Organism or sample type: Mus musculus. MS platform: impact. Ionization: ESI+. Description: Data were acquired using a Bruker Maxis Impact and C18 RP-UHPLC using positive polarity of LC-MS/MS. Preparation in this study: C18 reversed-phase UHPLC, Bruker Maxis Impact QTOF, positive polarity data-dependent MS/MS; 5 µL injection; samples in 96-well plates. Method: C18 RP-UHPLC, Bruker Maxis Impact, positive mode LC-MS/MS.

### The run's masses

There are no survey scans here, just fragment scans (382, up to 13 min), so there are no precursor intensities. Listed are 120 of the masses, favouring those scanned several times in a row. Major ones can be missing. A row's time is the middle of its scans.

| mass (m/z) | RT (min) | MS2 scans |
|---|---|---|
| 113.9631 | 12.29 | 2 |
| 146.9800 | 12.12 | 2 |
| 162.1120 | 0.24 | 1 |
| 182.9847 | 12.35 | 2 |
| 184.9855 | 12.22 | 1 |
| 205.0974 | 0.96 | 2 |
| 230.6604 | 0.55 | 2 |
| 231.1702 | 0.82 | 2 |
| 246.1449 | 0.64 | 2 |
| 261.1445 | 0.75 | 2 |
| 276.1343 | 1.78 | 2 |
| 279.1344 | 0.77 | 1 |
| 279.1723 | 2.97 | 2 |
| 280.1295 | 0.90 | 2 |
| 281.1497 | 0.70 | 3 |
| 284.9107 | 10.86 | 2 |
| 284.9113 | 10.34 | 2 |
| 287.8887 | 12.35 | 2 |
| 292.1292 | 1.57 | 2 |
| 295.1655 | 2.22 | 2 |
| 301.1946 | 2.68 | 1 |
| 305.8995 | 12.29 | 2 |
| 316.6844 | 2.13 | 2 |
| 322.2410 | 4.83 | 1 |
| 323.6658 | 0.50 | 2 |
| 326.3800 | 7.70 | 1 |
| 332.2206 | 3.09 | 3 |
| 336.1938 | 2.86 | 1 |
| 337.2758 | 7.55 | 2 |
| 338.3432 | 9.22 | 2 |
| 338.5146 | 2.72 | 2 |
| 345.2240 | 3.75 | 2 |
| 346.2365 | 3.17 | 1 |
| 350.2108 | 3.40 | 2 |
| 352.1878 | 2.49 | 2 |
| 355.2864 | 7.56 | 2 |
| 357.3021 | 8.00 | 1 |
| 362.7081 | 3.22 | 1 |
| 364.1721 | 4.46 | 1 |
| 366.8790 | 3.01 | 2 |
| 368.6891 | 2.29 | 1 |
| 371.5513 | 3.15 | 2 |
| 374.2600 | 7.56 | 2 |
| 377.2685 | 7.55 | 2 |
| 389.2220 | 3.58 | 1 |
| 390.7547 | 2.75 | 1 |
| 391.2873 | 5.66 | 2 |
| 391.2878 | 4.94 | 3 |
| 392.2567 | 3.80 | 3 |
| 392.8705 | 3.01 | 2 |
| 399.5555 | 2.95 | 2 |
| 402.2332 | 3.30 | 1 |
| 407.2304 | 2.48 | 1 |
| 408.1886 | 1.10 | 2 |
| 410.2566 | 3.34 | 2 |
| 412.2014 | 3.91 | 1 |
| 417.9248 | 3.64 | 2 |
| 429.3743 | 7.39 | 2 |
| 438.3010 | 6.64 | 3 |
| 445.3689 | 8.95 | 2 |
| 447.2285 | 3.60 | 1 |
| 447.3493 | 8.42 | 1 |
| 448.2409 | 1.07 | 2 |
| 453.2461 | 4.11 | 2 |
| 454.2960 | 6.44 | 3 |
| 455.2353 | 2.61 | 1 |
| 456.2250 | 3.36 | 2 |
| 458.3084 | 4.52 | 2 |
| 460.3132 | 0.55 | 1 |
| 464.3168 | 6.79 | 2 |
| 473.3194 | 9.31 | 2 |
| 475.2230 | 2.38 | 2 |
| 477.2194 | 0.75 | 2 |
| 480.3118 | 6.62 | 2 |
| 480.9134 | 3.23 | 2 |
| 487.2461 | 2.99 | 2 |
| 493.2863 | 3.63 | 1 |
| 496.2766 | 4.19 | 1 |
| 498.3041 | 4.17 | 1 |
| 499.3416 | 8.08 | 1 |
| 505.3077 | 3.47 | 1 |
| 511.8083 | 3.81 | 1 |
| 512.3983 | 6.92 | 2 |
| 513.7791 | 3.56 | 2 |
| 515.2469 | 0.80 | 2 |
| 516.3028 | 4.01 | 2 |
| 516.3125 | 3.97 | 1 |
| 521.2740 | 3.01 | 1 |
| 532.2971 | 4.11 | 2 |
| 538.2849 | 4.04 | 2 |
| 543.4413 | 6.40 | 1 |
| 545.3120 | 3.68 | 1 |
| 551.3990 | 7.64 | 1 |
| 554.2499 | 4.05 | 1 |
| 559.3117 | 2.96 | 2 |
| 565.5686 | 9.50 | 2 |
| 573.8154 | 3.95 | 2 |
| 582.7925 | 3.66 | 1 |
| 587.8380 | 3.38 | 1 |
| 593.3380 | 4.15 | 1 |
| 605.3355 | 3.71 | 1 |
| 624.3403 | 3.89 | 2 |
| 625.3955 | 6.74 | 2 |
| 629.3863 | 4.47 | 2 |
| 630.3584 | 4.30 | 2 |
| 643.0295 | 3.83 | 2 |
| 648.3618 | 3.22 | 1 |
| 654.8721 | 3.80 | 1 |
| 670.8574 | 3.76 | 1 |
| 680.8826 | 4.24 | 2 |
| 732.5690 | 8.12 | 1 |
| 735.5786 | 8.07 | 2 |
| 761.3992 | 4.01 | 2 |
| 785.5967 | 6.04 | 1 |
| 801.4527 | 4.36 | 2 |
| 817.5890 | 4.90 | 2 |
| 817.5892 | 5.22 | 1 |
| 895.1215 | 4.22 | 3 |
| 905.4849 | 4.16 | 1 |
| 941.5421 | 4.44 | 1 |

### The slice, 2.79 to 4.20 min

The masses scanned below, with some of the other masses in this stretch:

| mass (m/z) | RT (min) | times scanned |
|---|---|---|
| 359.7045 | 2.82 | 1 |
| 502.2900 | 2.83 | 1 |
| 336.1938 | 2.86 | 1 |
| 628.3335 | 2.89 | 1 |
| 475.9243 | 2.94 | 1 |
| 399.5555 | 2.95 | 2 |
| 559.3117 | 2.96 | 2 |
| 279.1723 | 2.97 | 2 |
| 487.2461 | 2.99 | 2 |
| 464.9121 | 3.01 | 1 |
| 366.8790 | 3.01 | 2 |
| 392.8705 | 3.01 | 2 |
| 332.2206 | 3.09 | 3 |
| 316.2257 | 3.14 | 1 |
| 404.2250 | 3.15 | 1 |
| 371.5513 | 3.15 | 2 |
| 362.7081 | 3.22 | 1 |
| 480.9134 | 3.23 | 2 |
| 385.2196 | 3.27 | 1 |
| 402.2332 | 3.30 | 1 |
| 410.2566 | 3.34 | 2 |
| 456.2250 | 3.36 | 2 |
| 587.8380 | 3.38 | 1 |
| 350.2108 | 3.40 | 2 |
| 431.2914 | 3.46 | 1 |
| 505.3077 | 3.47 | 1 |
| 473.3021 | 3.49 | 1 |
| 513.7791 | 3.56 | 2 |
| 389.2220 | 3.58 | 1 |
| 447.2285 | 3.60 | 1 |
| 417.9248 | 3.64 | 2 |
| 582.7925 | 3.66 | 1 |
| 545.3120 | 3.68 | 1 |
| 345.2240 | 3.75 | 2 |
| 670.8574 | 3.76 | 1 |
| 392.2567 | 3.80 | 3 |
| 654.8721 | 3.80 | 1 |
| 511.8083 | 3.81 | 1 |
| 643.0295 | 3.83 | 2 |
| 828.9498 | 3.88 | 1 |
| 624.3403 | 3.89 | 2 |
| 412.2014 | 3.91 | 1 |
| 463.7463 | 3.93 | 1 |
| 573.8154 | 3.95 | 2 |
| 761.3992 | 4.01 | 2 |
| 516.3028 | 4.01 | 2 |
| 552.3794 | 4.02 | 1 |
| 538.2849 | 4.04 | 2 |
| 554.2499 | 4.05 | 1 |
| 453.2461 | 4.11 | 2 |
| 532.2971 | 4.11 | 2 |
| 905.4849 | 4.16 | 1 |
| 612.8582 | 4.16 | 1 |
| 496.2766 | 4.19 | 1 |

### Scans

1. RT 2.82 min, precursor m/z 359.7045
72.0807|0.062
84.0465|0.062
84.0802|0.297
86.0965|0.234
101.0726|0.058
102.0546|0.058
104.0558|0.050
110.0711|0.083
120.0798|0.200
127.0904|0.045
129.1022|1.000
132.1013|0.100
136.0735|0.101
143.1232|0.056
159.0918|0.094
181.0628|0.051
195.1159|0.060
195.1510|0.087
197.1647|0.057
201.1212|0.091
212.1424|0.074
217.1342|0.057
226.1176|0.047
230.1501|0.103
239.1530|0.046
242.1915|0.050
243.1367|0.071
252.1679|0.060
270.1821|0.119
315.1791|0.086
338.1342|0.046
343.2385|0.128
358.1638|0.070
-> Fragments with one fitting formula: 159.0918 C10H11N2+, 110.0711 C5H8N3+, 102.0546 C4H8NO2+, 86.0965 C5H12N+, 84.0802 C5H10N+, 72.0807 C4H10N+.

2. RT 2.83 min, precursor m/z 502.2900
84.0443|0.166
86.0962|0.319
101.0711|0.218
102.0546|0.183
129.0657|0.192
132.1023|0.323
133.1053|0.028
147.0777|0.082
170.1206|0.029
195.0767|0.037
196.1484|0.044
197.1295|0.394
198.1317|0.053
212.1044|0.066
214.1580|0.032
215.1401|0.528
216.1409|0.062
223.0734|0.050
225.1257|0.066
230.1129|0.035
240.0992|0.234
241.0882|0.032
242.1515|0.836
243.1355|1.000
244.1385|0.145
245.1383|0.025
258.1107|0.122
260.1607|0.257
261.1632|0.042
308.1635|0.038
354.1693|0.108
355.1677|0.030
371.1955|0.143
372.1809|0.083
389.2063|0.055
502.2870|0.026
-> Composition C22H40N5O8+; not identified further. Confidence 0.96.
Peak formulas, by exact mass:
- 84.0443 C4H6NO+
- 86.0962 C5H12N+
- 101.0711 C4H9N2O+
- 102.0546 C4H8NO2+
- 129.0657 C5H9N2O2+
- 132.1023 C6H14NO2+
- 197.1295 C10H17N2O2+
- 215.1401 C10H19N2O3+
- 243.1355 C11H19N2O4+
- 260.1607 C11H22N3O4+
- 389.2063 C21H29N2O5+
- 502.2870 C22H40N5O8+ precursor

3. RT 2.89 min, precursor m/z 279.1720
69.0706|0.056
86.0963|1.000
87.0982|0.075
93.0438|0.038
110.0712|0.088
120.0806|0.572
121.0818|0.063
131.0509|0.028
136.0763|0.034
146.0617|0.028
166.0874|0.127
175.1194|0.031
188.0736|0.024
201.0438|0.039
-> [M+H]+, C15H22N2O3, CC(C)CC(N)C(=O)NC(Cc1ccccc1)C(=O)O, H-Leu-Phe-OH [level 2] Isomers are not excluded.
Peak formulas, by exact mass:
- 69.0706 C5H9+
- 86.0963 C5H12N+ (C10H11NO3 lost)
- 136.0763 C8H10NO+ (C7H13NO2 lost)

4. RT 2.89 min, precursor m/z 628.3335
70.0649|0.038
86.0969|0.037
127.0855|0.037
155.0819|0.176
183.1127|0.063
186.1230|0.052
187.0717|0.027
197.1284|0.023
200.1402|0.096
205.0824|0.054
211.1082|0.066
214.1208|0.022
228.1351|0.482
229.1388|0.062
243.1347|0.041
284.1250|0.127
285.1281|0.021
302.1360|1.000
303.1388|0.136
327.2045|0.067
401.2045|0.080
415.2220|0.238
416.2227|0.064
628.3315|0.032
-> C27H46N7O10+; most likely C27H45N7O10 as [M+H]+. No structure assigned. Confidence 0.97.
Peak formulas, by exact mass:
- 155.0819 C7H11N2O2+
- 183.1127 C9H15N2O2+
- 186.1230 C8H16N3O2+
- 200.1402 C9H18N3O2+
- 211.1082 C10H15N2O3+
- 228.1351 C10H18N3O3+
- 401.2045 C17H29N4O7+
- 415.2220 C23H31N2O5+
- 628.3315 C27H46N7O10+ precursor

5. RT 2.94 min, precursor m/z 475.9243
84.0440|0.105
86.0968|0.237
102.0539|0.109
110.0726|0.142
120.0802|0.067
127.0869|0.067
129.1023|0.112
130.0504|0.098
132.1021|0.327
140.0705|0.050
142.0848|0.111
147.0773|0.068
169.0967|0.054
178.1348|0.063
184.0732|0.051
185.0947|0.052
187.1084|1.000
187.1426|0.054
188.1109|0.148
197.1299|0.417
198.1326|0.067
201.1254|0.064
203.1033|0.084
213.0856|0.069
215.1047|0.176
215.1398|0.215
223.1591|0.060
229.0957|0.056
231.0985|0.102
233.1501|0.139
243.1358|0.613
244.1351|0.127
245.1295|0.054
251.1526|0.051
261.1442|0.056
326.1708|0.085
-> Fragments with one fitting formula: 132.1021 C6H14NO2+, 130.0504 C5H8NO3+, 127.0869 C6H11N2O+, 86.0968 C5H12N+, 84.0440 C4H6NO+.

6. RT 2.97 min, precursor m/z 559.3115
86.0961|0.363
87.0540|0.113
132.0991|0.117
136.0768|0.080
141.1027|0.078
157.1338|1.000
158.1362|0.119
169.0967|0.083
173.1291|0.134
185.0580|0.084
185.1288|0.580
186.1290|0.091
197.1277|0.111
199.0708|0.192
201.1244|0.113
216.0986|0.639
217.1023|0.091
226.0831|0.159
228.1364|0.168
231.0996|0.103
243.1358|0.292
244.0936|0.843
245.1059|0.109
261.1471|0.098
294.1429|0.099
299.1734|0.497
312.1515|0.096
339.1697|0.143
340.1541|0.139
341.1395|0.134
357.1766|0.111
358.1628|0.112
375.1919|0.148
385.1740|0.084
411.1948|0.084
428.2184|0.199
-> C24H43N6O9+; most likely C24H42N6O9 as [M+H]+. No structure assigned. Confidence 0.96.
Peak formulas, by exact mass:
- 86.0961 C5H12N+
- 141.1027 C7H13N2O+
- 157.1338 C8H17N2O+
- 169.0967 C8H13N2O2+
- 173.1291 C8H17N2O2+
- 185.0580 C8H5N6+
- 185.1288 C9H17N2O2+
- 197.1277 C10H17N2O2+
- 199.0708 C8H11N2O4+
- 201.1244 C9H17N2O3+
- 216.0986 C8H14N3O4+
- 226.0831 C9H12N3O4+
- 231.0996 C10H11N6O+
- 243.1358 C12H15N6+
- 244.0936 C9H14N3O5+
- 245.1059 C14H15NO3+•
- 312.1515 C9H22N5O7+
- 339.1697 C17H25NO6+•
- 357.1766 C15H25N4O6+
- 428.2184 C23H30N3O5+

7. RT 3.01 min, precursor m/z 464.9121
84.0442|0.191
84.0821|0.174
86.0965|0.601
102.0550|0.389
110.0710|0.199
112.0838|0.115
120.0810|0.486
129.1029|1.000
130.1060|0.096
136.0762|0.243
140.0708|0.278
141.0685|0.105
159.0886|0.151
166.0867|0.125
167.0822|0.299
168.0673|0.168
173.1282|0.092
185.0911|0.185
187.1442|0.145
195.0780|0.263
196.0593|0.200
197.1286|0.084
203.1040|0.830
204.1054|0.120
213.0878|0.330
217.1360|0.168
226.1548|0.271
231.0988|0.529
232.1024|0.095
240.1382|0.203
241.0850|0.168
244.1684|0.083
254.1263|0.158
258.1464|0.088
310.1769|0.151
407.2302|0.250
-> Fragments with one fitting formula: 140.0708 C7H10NO2+, 136.0762 C8H10NO+, 129.1029 C6H13N2O+, 110.0710 C5H8N3+, 102.0550 C4H8NO2+, 86.0965 C5H12N+, 84.0442 C4H6NO+.

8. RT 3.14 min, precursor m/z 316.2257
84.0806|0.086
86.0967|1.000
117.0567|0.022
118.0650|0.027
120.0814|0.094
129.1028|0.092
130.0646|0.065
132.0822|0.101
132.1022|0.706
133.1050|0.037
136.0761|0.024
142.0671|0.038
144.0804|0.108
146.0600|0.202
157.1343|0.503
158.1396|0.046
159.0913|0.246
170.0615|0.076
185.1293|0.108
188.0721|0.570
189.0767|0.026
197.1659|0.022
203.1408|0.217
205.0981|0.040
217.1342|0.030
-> C15H30N3O4+; most likely C15H29N3O4 as [M+H]+. No structure assigned. Confidence 0.97.
Possible structures for C15H29N3O4 [M+H]+ (probability):
- Leu-Ala-Leu, CC(C)CC(N)C(=O)NC(C)C(=O)NC(CC(C)C)C(=O)O (0.13)
- Leu-Ala-Ile, CCC(C)C(NC(=O)C(C)NC(=O)C(N)CC(C)C)C(=O)O (0.04)
- Ile-Ala-Leu, CCC(C)C(N)C(=O)NC(C)C(=O)NC(CC(C)C)C(=O)O (0.04)
- Ile-Ala-Ile, CCC(C)C(N)C(=O)NC(C)C(=O)NC(C(=O)O)C(C)CC (0.03)
- not listed (0.76)
Peak formulas, by exact mass:
- 84.0806 C5H10N+
- 86.0967 C5H12N+
- 129.1028 C6H13N2O+ (C9H17NO3 lost)
- 130.0646 C9H8N+
- 132.1022 C6H14NO2+ (C9H16N2O2 lost)
- 144.0804 C10H10N+
- 146.0600 C9H8NO+
- 157.1343 C8H17N2O+ (C7H13NO3 lost)
- 159.0913 C10H11N2+
- 185.1293 C9H17N2O2+ (C6H13NO2 lost)
- 203.1408 C12H17N3+•

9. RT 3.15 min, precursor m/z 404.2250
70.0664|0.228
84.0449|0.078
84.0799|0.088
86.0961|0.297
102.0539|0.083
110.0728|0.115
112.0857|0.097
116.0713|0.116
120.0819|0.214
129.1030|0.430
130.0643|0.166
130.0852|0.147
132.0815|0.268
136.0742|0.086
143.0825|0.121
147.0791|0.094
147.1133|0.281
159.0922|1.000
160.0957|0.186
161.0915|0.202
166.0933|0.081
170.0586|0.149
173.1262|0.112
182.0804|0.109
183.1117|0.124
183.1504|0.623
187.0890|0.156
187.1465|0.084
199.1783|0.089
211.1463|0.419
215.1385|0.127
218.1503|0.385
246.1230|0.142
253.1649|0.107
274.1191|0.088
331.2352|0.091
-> Fragments with one fitting formula: 161.0915 C6H13N2O3+, 159.0922 C10H11N2+, 132.0815 C9H10N+, 130.0643 C9H8N+, 129.1030 C6H13N2O+, 116.0713 C5H10NO2+, 86.0961 C5H12N+, 84.0449 C4H6NO+.

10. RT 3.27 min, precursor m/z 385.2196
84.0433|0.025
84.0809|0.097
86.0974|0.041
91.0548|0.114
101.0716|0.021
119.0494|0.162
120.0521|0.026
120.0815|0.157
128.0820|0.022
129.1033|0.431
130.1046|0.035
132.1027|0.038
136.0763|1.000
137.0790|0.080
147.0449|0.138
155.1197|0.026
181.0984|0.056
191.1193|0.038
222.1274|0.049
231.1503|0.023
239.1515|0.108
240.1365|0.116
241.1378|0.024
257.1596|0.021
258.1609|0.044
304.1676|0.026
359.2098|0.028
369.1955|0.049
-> Fragments with one fitting formula: 136.0763 C8H10NO+, 91.0548 C7H7+, 84.0809 C5H10N+.

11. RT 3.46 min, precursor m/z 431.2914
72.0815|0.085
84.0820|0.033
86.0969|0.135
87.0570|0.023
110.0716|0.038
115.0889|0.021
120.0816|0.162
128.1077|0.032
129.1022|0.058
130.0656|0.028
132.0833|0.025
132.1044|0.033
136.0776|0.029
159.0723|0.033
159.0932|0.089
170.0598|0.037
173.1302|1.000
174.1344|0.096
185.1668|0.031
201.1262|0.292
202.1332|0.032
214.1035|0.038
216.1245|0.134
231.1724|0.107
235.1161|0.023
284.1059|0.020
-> Fragments with one fitting formula: 86.0969 C5H12N+, 72.0815 C4H10N+.

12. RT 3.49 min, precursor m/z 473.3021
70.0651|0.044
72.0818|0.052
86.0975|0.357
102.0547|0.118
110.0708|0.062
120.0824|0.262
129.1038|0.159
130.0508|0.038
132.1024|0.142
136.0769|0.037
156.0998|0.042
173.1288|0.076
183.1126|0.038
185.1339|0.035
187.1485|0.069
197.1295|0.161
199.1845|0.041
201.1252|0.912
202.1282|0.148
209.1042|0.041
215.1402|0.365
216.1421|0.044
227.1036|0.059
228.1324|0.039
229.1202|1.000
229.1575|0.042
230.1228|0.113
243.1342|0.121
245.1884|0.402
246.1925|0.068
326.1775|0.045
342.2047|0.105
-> C22H41N4O7+; most likely C22H40N4O7 as [M+H]+. No structure assigned. Confidence 0.94.
Peak formulas, by exact mass:
- 70.0651 C4H8N+
- 72.0818 C4H10N+
- 102.0547 C4H8NO2+
- 110.0708 C5H8N3+
- 132.1024 C6H14NO2+
- 173.1288 C8H17N2O2+
- 187.1485 C14H19+
- 197.1295 C10H17N2O2+
- 201.1252 C12H15N3+•
- 209.1042 C9H13N4O2+
- 215.1402 C10H19N2O3+
- 227.1036 C10H15N2O4+
- 229.1202 C13H15N3O+•
- 243.1342 C11H19N2O4+
- 245.1884 C15H23N3+•

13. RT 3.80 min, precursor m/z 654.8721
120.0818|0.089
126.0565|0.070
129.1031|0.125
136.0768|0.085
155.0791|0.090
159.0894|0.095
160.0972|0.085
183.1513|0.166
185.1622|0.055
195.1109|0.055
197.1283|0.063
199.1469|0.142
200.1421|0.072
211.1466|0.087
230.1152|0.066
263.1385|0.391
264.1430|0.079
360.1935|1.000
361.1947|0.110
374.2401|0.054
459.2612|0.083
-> Fragments with one fitting formula: 160.0972 C7H14NO3+, 129.1031 C6H13N2O+.

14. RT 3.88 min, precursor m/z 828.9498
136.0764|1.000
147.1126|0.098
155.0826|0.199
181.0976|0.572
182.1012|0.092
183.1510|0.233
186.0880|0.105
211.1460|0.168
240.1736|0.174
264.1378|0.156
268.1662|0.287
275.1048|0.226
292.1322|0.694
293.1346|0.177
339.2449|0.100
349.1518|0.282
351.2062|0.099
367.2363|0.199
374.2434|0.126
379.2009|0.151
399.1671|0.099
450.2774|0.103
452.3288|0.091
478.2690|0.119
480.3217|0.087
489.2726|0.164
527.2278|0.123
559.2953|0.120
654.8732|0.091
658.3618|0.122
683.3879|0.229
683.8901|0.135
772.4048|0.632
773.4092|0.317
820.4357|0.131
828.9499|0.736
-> Fragments with one fitting formula: 147.1126 C6H15N2O2+, 136.0764 C8H10NO+.

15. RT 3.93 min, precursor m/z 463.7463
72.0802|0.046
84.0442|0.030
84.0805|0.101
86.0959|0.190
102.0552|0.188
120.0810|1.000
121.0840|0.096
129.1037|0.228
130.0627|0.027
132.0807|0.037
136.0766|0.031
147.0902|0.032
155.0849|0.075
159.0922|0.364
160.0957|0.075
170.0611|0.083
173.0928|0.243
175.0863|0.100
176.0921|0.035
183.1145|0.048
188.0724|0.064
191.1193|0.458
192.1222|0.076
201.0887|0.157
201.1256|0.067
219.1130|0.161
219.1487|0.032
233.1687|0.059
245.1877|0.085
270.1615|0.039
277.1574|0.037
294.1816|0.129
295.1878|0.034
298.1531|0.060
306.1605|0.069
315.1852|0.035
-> Fragments with one fitting formula: 155.0849 C12H11+, 102.0552 C4H8NO2+, 86.0959 C5H12N+, 84.0805 C5H10N+.

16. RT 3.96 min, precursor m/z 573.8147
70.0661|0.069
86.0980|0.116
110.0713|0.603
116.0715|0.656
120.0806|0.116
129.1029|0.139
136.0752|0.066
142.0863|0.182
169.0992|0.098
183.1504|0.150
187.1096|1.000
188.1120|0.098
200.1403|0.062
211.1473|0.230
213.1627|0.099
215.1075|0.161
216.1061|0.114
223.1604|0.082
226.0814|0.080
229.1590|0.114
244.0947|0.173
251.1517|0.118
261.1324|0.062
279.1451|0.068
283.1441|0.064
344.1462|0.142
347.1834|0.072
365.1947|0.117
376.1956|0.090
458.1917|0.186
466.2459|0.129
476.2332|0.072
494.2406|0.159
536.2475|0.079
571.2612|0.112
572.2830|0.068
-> Fragments with one fitting formula: 129.1029 C6H13N2O+, 116.0715 C5H10NO2+.

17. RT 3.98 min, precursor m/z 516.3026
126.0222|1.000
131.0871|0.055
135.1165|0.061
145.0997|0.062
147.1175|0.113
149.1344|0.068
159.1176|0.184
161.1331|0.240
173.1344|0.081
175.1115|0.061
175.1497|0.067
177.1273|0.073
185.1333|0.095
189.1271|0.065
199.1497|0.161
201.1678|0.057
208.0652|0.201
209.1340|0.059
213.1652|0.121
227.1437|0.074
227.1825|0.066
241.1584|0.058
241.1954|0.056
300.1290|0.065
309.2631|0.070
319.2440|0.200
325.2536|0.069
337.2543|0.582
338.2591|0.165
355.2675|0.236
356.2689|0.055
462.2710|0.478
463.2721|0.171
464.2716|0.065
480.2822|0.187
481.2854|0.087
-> C26H46NO7S+; most likely C26H45NO7S as [M+H]+. No structure assigned. Confidence 0.98.
Peak formulas, by exact mass:
- 126.0222 C2H8NO3S+
- 135.1165 C10H15+
- 147.1175 C11H15+
- 159.1176 C12H15+
- 161.1331 C12H17+
- 175.1115 C12H15O+
- 177.1273 C12H17O+
- 185.1333 C14H17+
- 189.1271 C13H17O+
- 201.1678 C12H25S+
- 227.1437 C16H19O+
- 227.1825 C14H27S+
- 241.1584 C17H21O+
- 241.1954 C18H25+
- 325.2536 C23H33O+
- 355.2675 C21H39O2S+ (C5H7NO5 lost)

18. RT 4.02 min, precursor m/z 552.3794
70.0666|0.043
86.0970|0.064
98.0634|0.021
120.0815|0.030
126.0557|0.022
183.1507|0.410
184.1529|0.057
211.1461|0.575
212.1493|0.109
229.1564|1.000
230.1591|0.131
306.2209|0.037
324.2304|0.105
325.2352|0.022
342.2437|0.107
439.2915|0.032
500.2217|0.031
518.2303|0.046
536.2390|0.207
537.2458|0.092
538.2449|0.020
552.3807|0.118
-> Composition C28H50N5O6+; not identified further. This scan alone may not settle the call.

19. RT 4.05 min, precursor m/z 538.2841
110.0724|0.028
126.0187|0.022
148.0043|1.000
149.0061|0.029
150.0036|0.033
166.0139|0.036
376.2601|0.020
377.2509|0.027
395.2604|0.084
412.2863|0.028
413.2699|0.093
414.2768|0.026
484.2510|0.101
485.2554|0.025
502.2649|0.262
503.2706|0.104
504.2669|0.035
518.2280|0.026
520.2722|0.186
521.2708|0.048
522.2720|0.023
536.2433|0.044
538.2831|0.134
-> Comes out with scan 17, and together they fit one molecule, C26H45NO7S, as [M+H]+ there and [M+Na]+ here. Taurocholic acid, C26H45NO7S, [M+Na]+, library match (level 2). SMILES C1C(O)C2C(CC(O)C3(C)C(C(C)CCC(=O)NCCS(=O)(=O)O)CCC23)C2(C)CCC(O)CC12.
Peak formulas, by exact mass:
- 148.0043 C2H7NNaO3S+
- 520.2722 C26H43NNaO6S+ (H2O lost)
- 538.2831 C26H45NNaO7S+ precursor

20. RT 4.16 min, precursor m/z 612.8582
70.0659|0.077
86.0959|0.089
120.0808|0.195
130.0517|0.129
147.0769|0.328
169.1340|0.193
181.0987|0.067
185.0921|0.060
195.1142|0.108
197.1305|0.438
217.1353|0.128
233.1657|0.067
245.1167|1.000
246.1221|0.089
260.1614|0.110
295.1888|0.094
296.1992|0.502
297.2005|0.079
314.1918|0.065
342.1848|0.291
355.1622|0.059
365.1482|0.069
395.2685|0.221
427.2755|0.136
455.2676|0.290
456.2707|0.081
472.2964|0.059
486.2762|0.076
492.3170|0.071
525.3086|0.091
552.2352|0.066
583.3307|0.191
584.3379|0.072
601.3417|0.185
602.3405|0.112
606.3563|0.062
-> Fragments with one fitting formula: 169.1340 C9H17N2O+, 86.0959 C5H12N+, 70.0659 C4H8N+.

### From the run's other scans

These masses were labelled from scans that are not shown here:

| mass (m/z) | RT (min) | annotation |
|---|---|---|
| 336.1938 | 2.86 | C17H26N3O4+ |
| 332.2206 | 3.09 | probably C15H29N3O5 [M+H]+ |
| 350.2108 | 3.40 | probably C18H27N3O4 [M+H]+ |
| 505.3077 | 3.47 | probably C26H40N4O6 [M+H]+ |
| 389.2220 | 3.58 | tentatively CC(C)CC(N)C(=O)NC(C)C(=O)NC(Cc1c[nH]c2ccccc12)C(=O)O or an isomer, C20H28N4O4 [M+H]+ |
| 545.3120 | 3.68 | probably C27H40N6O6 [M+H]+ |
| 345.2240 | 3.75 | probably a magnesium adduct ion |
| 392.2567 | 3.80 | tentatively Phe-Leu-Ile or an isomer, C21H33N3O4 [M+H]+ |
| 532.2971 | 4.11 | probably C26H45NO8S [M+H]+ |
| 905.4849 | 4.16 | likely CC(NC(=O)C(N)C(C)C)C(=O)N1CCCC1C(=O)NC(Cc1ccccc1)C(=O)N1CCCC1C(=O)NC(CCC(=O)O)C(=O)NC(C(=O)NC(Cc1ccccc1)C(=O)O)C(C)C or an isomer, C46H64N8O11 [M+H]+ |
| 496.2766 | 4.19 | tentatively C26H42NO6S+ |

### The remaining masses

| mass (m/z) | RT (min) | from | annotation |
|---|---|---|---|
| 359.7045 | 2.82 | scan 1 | unknown |
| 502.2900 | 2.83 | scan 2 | C22H40N5O8+ |
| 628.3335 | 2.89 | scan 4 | probably C27H45N7O10 [M+H]+ |
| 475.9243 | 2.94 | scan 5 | unknown |
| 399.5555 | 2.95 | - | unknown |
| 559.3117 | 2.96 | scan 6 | probably C24H42N6O9 [M+H]+ |
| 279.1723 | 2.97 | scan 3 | putatively H-Leu-Phe-OH or an isomer, C15H22N2O3 [M+H]+ |
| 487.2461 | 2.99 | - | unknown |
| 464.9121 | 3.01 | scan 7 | unknown |
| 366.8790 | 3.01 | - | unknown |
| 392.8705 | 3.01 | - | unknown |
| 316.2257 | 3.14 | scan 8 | probably C15H29N3O4 [M+H]+ |
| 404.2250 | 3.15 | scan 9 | unknown |
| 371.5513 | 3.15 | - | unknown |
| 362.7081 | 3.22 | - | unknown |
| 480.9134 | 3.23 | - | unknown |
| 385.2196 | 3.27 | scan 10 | unknown |
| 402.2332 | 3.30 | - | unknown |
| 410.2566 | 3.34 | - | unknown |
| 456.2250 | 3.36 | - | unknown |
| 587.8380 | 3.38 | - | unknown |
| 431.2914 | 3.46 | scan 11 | unknown |
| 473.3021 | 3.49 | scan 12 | probably C22H40N4O7 [M+H]+ |
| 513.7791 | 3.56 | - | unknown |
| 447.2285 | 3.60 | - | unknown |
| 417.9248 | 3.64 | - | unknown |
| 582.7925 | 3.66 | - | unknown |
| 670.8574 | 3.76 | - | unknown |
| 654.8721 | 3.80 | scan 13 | unknown |
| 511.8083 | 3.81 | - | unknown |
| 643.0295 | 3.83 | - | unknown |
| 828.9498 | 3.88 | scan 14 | unknown |
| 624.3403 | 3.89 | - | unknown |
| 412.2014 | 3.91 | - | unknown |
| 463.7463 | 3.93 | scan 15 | unknown |
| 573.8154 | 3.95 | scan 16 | unknown |
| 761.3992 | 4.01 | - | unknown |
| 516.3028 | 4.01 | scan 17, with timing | probably [M+H]+ of the molecule that gives 538.2849 (putatively Taurocholic acid) |
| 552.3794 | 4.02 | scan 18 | probably C28H50N5O6+ |
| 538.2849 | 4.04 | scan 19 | putatively Taurocholic acid, C26H45NO7S [M+Na]+ |
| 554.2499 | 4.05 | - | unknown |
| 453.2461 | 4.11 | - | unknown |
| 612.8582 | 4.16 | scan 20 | unknown |

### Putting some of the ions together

- At 4.04 min, 2 masses probably come from one molecule, putatively Taurocholic acid (C26H45NO7S): 538.2849 [M+Na]+ and 516.3028 [M+H]+.